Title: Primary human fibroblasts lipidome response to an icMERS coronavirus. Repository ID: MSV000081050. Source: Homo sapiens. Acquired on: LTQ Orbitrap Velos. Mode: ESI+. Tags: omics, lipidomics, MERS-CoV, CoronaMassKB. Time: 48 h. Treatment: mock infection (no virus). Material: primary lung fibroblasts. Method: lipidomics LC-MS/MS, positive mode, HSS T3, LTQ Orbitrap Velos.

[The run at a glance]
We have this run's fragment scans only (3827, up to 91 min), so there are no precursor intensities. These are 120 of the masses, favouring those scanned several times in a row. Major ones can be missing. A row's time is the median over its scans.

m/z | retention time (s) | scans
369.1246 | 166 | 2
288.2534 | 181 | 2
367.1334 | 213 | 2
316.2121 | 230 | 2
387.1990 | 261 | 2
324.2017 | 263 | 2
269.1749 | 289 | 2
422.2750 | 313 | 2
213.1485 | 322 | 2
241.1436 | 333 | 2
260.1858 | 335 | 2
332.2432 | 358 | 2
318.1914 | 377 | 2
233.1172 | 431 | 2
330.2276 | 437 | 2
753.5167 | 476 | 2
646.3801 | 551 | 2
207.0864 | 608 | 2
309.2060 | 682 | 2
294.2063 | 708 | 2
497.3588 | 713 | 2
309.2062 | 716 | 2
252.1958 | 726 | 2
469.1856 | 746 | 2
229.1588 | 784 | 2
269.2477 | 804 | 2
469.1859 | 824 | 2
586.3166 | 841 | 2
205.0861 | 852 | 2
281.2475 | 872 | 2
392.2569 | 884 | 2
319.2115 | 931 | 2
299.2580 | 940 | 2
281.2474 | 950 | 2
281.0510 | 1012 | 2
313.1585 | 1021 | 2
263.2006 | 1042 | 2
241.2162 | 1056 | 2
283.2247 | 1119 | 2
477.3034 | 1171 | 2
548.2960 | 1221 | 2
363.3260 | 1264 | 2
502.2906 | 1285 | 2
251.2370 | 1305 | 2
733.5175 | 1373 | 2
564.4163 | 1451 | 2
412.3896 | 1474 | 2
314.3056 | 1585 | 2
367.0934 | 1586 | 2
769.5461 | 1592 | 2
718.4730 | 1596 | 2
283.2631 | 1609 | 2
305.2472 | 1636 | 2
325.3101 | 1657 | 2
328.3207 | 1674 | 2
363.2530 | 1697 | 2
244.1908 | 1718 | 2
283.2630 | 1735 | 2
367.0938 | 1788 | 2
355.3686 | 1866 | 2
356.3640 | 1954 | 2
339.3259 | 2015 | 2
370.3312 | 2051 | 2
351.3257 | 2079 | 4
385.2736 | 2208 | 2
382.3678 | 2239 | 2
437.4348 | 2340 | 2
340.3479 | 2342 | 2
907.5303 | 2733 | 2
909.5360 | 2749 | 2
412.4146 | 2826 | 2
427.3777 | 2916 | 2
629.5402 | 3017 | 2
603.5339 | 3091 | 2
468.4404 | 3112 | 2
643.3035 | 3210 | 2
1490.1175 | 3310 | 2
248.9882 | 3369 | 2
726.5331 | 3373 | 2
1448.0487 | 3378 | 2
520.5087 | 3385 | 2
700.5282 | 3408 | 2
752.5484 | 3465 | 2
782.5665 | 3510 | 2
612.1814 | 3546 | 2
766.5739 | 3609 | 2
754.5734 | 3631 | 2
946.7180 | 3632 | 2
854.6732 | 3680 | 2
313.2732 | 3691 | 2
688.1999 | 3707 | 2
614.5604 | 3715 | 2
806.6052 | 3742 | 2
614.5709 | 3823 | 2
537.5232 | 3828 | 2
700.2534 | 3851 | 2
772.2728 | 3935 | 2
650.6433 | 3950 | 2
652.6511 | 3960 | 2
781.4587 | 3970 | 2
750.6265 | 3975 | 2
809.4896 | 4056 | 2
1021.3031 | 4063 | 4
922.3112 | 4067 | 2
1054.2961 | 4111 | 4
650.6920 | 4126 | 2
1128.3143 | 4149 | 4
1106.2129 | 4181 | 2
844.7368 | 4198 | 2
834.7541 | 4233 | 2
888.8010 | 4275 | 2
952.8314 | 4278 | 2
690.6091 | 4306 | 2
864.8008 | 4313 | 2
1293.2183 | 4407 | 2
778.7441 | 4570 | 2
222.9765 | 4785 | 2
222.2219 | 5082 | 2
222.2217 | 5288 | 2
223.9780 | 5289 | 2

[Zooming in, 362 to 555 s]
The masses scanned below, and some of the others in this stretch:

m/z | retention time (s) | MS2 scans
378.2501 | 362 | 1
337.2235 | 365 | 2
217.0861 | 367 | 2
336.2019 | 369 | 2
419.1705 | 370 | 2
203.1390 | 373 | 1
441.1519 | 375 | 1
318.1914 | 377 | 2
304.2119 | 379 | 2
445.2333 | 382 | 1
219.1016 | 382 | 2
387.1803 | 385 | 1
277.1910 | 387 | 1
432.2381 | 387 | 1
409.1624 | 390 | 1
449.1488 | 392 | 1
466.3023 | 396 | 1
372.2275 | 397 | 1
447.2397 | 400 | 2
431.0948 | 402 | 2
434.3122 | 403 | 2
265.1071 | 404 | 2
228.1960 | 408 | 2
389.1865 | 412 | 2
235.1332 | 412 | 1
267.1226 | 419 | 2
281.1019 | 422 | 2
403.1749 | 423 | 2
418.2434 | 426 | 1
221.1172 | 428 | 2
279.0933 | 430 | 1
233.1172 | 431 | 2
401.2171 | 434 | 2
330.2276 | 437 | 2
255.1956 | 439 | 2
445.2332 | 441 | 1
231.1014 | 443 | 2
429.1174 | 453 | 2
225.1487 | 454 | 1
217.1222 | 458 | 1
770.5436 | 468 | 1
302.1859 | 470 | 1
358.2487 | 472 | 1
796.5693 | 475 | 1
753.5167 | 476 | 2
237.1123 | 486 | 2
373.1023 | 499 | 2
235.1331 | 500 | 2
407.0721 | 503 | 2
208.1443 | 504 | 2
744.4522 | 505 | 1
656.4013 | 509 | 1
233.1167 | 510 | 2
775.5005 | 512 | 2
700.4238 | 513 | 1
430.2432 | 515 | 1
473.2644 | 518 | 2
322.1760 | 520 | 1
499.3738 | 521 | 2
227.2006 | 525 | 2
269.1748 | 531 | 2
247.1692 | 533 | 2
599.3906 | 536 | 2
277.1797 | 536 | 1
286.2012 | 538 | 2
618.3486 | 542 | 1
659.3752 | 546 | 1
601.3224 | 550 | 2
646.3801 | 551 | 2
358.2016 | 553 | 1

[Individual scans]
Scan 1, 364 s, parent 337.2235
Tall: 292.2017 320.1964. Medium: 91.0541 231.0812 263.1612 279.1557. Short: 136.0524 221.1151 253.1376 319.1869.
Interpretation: Best ion formula, uncertain: C17H29N4O3+. A better scan would help confirm this. Estimated probability 0.72.
Peak formulas, by exact mass: 91.0541 C7H7+ | 136.0524 C8H8O2+• | 221.1151 C11H15N3O2+• | 292.2017 C16H26N3O2+ (CH3NO lost) | 320.1964 C17H26N3O3+ (NH3 lost)

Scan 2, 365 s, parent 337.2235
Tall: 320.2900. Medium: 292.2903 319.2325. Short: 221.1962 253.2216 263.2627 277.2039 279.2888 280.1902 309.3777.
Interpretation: Best ion formula, uncertain: C17H29N4O3+. A better scan would help confirm this. Much of the strong signal is not assigned to this ion.

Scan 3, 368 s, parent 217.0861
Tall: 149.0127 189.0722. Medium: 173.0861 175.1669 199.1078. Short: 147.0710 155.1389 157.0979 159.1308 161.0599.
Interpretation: Composition C13H13O3+; not identified further. A better scan would help confirm this. Much of the strong signal is not assigned to this ion.

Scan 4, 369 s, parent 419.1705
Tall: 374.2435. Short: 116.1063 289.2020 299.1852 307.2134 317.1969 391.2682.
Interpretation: Best ion formula, uncertain: C22H27O8+. This ion alone may not settle the call. Much of the strong signal is not assigned to this ion.

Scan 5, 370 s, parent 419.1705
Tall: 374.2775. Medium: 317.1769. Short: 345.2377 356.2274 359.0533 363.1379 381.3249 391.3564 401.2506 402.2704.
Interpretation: Best ion formula, uncertain: C22H27O8+. This ion alone may not settle the call. Much of the strong signal is not assigned to this ion.

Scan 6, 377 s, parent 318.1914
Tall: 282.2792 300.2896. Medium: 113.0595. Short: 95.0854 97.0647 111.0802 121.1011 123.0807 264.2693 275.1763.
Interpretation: Best ion formula, uncertain: C15H28NO6+. This spectrum alone may not be enough to confirm it.

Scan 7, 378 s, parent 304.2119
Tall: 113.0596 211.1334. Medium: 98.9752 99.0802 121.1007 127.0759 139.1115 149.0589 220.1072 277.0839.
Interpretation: Formula candidates: C15H30NO5+, score 0.64. If C15H30NO5+: fragment formulas: 211.1334 C12H19O3+, 149.0589 C9H9O2+, 139.1115 C9H15O+, 127.0759 C7H11O2+, 121.1007 C9H13+, 113.0596 C6H9O2+, 99.0802 C6H11O+. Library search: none.

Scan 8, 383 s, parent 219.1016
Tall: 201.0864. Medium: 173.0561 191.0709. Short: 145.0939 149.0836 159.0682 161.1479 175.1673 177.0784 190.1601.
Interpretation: Composition C13H15O3+; not identified further. A better scan would help confirm this. Much of the strong signal is not assigned to this ion.

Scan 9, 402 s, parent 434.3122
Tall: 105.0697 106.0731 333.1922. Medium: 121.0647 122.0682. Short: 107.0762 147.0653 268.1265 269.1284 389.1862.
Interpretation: Small ions: 121.0647 C8H9O+, 105.0697 C8H9+. Formula: undetermined. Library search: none.

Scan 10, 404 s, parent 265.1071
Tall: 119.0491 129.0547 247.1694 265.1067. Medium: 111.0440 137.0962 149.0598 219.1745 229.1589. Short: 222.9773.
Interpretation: Best ion formula, uncertain: C14H17O5+. Estimated probability 0.65.
Possible structures for C14H16O5 [M+H]+ (probability): Cc1ccc(C(=O)OC2COC3C(O)COC23)cc1 0.35 | Cc1ccccc1C(=O)OC1COC2C(O)COC12 (in silico) 0.03 | something else 0.62
Peak formulas, by exact mass: 111.0440 C6H7O2+ | 119.0491 C8H7O+ | 129.0547 C6H9O3+ | 137.0962 C9H13O+ | 149.0598 C9H9O2+ | 265.1067 precursor

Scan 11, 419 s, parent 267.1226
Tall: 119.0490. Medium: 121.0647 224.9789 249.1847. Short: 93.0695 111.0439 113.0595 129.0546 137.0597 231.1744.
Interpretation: Best ion formula, uncertain: C14H19O5+. Estimated probability 0.59.
Peak formulas, by exact mass: 93.0695 C7H9+ | 111.0439 C6H7O2+ | 113.0595 C6H9O2+ | 119.0490 C8H7O+ | 121.0647 C8H9O+ | 129.0546 C6H9O3+ | 137.0597 C8H9O2+

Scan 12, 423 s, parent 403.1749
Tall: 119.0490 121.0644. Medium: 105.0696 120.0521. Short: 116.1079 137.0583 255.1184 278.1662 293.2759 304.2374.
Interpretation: Best ion formula, uncertain: C22H27O7+. A better scan would help confirm this. Estimated probability 0.70.
Peak formulas, by exact mass: 105.0696 C8H9+ | 119.0490 C8H7O+ | 121.0644 C8H9O+ | 278.1662 C20H22O+•

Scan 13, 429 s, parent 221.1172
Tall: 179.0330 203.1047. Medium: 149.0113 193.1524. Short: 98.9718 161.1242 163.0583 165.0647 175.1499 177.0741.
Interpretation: Composition C13H17O3+; not identified further. A better scan would help confirm this. Much of the strong signal is not assigned to this ion.

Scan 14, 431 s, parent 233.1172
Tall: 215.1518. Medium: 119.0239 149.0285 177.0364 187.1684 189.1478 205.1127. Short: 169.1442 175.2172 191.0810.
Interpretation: Composition C14H17O3+; not identified further. A better scan would help confirm this. Much of the strong signal is not assigned to this ion.

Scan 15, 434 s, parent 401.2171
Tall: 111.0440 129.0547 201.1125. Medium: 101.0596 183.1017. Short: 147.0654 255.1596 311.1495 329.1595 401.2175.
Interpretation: Composition C20H33O8+; not identified further. Estimated probability 1.00.
Peak formulas, by exact mass: 101.0596 C5H9O2+ | 111.0440 C6H7O2+ | 129.0547 C6H9O3+ | 147.0654 C6H11O4+ | 183.1017 C10H15O3+ | 201.1125 C10H17O4+ | 255.1596 C14H23O4+ | 401.2175 precursor

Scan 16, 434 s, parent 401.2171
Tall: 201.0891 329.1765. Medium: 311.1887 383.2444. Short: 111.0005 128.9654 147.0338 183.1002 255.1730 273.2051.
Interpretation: Composition C20H33O8+; not identified further. A better scan would help confirm this.

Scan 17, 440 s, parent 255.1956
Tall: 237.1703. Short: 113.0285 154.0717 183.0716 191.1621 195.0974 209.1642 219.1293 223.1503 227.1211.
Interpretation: Composition C15H27O3+; not identified further. A better scan would help confirm this. Much of the strong signal is not assigned to this ion.

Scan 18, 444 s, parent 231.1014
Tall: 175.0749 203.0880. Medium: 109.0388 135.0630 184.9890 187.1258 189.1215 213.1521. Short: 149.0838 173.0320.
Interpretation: Composition C14H15O3+; not identified further. A better scan would help confirm this. Much of the strong signal is not assigned to this ion.

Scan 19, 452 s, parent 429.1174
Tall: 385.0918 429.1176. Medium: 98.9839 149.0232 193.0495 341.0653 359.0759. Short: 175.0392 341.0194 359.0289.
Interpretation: C22H21O9+; most likely C22H20O9 as [M+H]+. No structure assigned. Estimated probability 0.82. Class: Carboxylic acids and derivatives.
Possible structures for C22H20O9 [M+H]+ (probability): O=C1OCCOCCOC(=O)c2cccc(c2)C(=O)OCCOC(=O)c2cccc1c2 0.27 | O=C1OCCOCCOC(=O)c2ccc(cc2)C(=O)OCCOC(=O)c2ccc1cc2 0.27 | something else 0.46
Peak formulas, by exact mass: 149.0232 C8H5O3+ | 175.0392 C10H7O3+ | 193.0495 C10H9O4+ | 341.0653 C18H13O7+ (C4H8O2 lost) | 359.0759 C18H15O8+ (C4H6O lost) | 385.0918 C20H17O8+ (C2H4O lost) | 429.1176 precursor

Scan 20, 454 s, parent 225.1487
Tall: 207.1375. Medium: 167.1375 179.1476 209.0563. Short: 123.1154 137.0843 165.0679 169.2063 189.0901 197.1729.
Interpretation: Composition C13H21O3+; not identified further. Estimated probability 0.90.
Peak formulas, by exact mass: 207.1375 C13H19O2+ (H2O lost)

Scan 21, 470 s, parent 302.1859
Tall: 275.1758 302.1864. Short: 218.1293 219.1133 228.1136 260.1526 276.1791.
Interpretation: Composition C17H24N3O2+; not identified further. Estimated probability 0.98.
Peak formulas, by exact mass: 218.1293 C12H16N3O+ (C5H8O lost) | 275.1758 C16H23N2O2+ (HCN lost) | 302.1864 precursor

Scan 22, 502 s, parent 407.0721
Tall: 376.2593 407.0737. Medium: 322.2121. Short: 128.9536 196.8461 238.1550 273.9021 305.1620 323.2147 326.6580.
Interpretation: Best ion formula, uncertain: C20H16NaO8+. This ion alone may not settle the call. Much of the strong signal is not assigned to this ion.

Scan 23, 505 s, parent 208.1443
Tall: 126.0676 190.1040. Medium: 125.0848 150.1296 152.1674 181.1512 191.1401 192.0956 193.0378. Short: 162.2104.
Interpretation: Composition C11H18N3O+; not identified further. A better scan would help confirm this. Much of the strong signal is not assigned to this ion.

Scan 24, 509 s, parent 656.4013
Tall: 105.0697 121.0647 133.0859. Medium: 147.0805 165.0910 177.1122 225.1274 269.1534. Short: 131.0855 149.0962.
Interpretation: C34H58NO11+; most likely C34H54O11 as [M+NH4]+. No structure assigned. Estimated probability 0.94.
Possible structures for C34H54O11 [M+NH4]+ (probability): CC(c1ccccc1)c1ccc(OCCOCCOCCOCCOCCOCCOCCOCCOCCOCCO)cc1 (in silico) 0.08 | CC(c1ccccc1)c1ccccc1OCCOCCOCCOCCOCCOCCOCCOCCOCCOCCO (in silico) 0.03 | something else 0.89
Peak formulas, by exact mass: 105.0697 C8H9+ | 121.0647 C8H9O+ | 131.0855 C10H11+ | 133.0859 C6H13O3+ | 147.0805 C10H11O+ | 149.0962 C10H13O+ | 165.0910 C10H13O2+ | 177.1122 C8H17O4+ | 225.1274 C16H17O+ | 269.1534 C18H21O2+

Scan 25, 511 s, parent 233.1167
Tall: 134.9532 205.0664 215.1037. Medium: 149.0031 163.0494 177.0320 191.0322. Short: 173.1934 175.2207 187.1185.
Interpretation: Composition C14H17O3+; not identified further. A better scan would help confirm this. Much of the strong signal is not assigned to this ion.

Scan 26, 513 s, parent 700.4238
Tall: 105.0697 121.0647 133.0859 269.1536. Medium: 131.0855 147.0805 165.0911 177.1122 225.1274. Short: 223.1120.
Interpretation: C36H62NO12+; most likely C36H58O12 as [M+NH4]+. No structure assigned. Estimated probability 0.93.
Peak formulas, by exact mass: 105.0697 C8H9+ | 121.0647 C8H9O+ | 131.0855 C10H11+ | 133.0859 C6H13O3+ | 147.0805 C10H11O+ | 165.0911 C10H13O2+ | 177.1122 C8H17O4+ | 223.1120 C16H15O+ | 225.1274 C16H17O+ | 269.1536 C18H21O2+

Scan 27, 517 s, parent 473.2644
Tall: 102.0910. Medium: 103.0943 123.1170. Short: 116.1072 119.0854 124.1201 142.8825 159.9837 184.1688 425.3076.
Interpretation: Small ions: 123.1170 C9H15+, 116.1072 C6H14NO+. Formula: undetermined. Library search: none.

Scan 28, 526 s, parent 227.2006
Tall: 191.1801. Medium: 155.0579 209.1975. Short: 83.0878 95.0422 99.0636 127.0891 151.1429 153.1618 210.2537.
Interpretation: Best ion formula, uncertain: C14H27O2+. Estimated probability 0.80.
Possible structures for C14H26O2 [M+H]+ (probability): gamma-Tetradecalactone, CCCCCCCCCCC1CCC(=O)O1 0.13 | 4-[2-(4-hydroxycyclohexyl)ethyl]cyclohexan-1-ol, OC1CCC(CCC2CCC(O)CC2)CC1 0.04 | something else 0.83
Peak formulas, by exact mass: 191.1801 C14H23+ (2 H2O lost)

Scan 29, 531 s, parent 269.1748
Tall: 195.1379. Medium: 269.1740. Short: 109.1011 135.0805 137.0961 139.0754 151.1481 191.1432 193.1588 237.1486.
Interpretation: C15H25O4+; most likely C15H24O4 as [M+H]+. No structure assigned. Estimated probability 0.90.
Peak formulas, by exact mass: 109.1011 C8H13+ | 135.0805 C9H11O+ | 137.0961 C9H13O+ | 139.0754 C8H11O2+ | 151.1481 C11H19+ | 191.1432 C13H19O+ (C2H6O3 lost) | 193.1588 C13H21O+ (C2H4O3 lost) | 195.1379 C12H19O2+ (C3H6O2 lost) | 237.1486 C14H21O3+ (CH4O lost) | 269.1740 precursor

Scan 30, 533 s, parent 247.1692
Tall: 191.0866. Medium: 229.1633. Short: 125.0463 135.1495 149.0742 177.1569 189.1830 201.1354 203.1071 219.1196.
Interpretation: Composition C16H23O2+; not identified further. A better scan would help confirm this. Much of the strong signal is not assigned to this ion.

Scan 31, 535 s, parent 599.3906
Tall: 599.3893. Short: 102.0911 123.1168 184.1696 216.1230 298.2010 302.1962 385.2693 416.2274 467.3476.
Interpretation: Neutral losses: C5H8O4 to 467.3476. Formula candidates: C31H55N2O9+, score 0.55. If C31H55N2O9+: assigned ions: 467.3476 C26H47N2O5+, 416.2274 C20H34NO8+, 385.2693 C20H37N2O5+, 302.1962 C15H28NO5+, 298.2010 C16H28NO4+, 216.1230 C10H18NO4+, 184.1696 C11H22NO+, 123.1168 C9H15+, 102.0911 C5H12NO+. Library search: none.

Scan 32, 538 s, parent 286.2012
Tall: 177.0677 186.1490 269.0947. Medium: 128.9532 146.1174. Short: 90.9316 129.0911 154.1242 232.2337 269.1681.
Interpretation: Best ion formula, uncertain: C15H28NO4+.

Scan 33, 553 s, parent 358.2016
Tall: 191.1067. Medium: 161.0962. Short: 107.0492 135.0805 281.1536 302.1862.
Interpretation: Putatively Bisphenol A diglycidyl ether (C21H24O4, [M+NH4]+): CC(C)(c1ccc(OCC2CO2)cc1)c1ccc(OCC2CO2)cc1.
Peak formulas, by exact mass: 107.0492 C7H7O+ | 135.0805 C9H11O+ | 161.0962 C11H13O+ | 191.1067 C12H15O2+ (*C(C)(C)c1ccc(OCC2CO2)cc1) | 281.1536 C19H21O2+ (C2H7NO2 lost)

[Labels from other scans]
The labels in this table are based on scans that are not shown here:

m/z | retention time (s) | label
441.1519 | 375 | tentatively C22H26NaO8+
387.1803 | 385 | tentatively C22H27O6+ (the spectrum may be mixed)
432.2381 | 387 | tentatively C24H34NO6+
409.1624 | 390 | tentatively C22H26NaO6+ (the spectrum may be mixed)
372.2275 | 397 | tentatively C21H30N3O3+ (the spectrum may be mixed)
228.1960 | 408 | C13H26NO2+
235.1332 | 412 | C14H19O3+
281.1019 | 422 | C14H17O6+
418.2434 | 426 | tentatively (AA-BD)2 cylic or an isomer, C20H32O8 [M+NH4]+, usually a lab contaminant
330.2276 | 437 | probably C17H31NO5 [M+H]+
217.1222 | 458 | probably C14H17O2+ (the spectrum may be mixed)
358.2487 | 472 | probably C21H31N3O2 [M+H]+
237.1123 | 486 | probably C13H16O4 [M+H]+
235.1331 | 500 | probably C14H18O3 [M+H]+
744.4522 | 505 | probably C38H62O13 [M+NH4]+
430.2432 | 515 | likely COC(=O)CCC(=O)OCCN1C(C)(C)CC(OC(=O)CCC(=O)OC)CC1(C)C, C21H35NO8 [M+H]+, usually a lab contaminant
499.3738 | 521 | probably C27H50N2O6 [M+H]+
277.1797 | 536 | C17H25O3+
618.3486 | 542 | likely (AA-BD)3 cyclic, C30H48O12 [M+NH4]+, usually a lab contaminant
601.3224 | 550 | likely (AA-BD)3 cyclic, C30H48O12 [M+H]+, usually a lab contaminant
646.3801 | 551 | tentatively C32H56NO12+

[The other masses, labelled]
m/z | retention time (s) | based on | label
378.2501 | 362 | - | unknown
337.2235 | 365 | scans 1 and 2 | tentatively C17H29N4O3+
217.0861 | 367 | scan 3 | probably C13H13O3+ (the spectrum may be mixed)
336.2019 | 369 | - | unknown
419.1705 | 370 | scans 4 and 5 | tentatively C22H27O8+ (the spectrum may be mixed)
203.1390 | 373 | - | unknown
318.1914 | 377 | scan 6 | tentatively C15H28NO6+
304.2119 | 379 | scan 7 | unknown
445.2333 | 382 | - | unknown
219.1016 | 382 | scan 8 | probably C13H15O3+ (the spectrum may be mixed)
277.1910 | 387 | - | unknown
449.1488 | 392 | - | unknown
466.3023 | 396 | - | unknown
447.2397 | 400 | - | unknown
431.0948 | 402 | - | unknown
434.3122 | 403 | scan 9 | unknown
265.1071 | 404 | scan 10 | tentatively C14H17O5+
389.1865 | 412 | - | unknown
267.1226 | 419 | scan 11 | tentatively C14H19O5+
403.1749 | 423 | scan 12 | tentatively C22H27O7+
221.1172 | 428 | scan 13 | probably C13H17O3+ (the spectrum may be mixed)
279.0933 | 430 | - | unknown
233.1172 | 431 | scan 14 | probably C14H17O3+ (the spectrum may be mixed)
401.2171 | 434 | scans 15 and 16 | C20H33O8+
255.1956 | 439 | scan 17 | probably C15H27O3+ (the spectrum may be mixed)
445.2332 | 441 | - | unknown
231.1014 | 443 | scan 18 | probably C14H15O3+ (the spectrum may be mixed)
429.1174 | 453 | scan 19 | probably C22H20O9 [M+H]+
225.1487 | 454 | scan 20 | C13H21O3+
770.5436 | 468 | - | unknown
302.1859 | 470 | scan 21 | C17H24N3O2+
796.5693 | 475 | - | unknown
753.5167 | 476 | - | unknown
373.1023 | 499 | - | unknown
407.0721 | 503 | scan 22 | tentatively C20H16NaO8+ (the spectrum may be mixed)
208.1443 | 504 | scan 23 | probably C11H18N3O+ (the spectrum may be mixed)
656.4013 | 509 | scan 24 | probably C34H54O11 [M+NH4]+
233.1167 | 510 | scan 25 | probably C14H17O3+ (the spectrum may be mixed)
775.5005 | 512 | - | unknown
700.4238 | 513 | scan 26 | probably C36H58O12 [M+NH4]+
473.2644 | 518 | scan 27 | unknown
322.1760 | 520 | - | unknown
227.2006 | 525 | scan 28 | tentatively C14H27O2+
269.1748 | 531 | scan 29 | probably C15H24O4 [M+H]+
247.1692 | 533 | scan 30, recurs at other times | probably C16H23O2+ (the spectrum may be mixed) (perhaps background, or a peak's tail)
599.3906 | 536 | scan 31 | unknown
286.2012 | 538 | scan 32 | tentatively C15H28NO4+
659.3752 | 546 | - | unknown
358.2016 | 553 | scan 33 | putatively Bisphenol A diglycidyl ether, C21H24O4 [M+NH4]+, usually a lab contaminant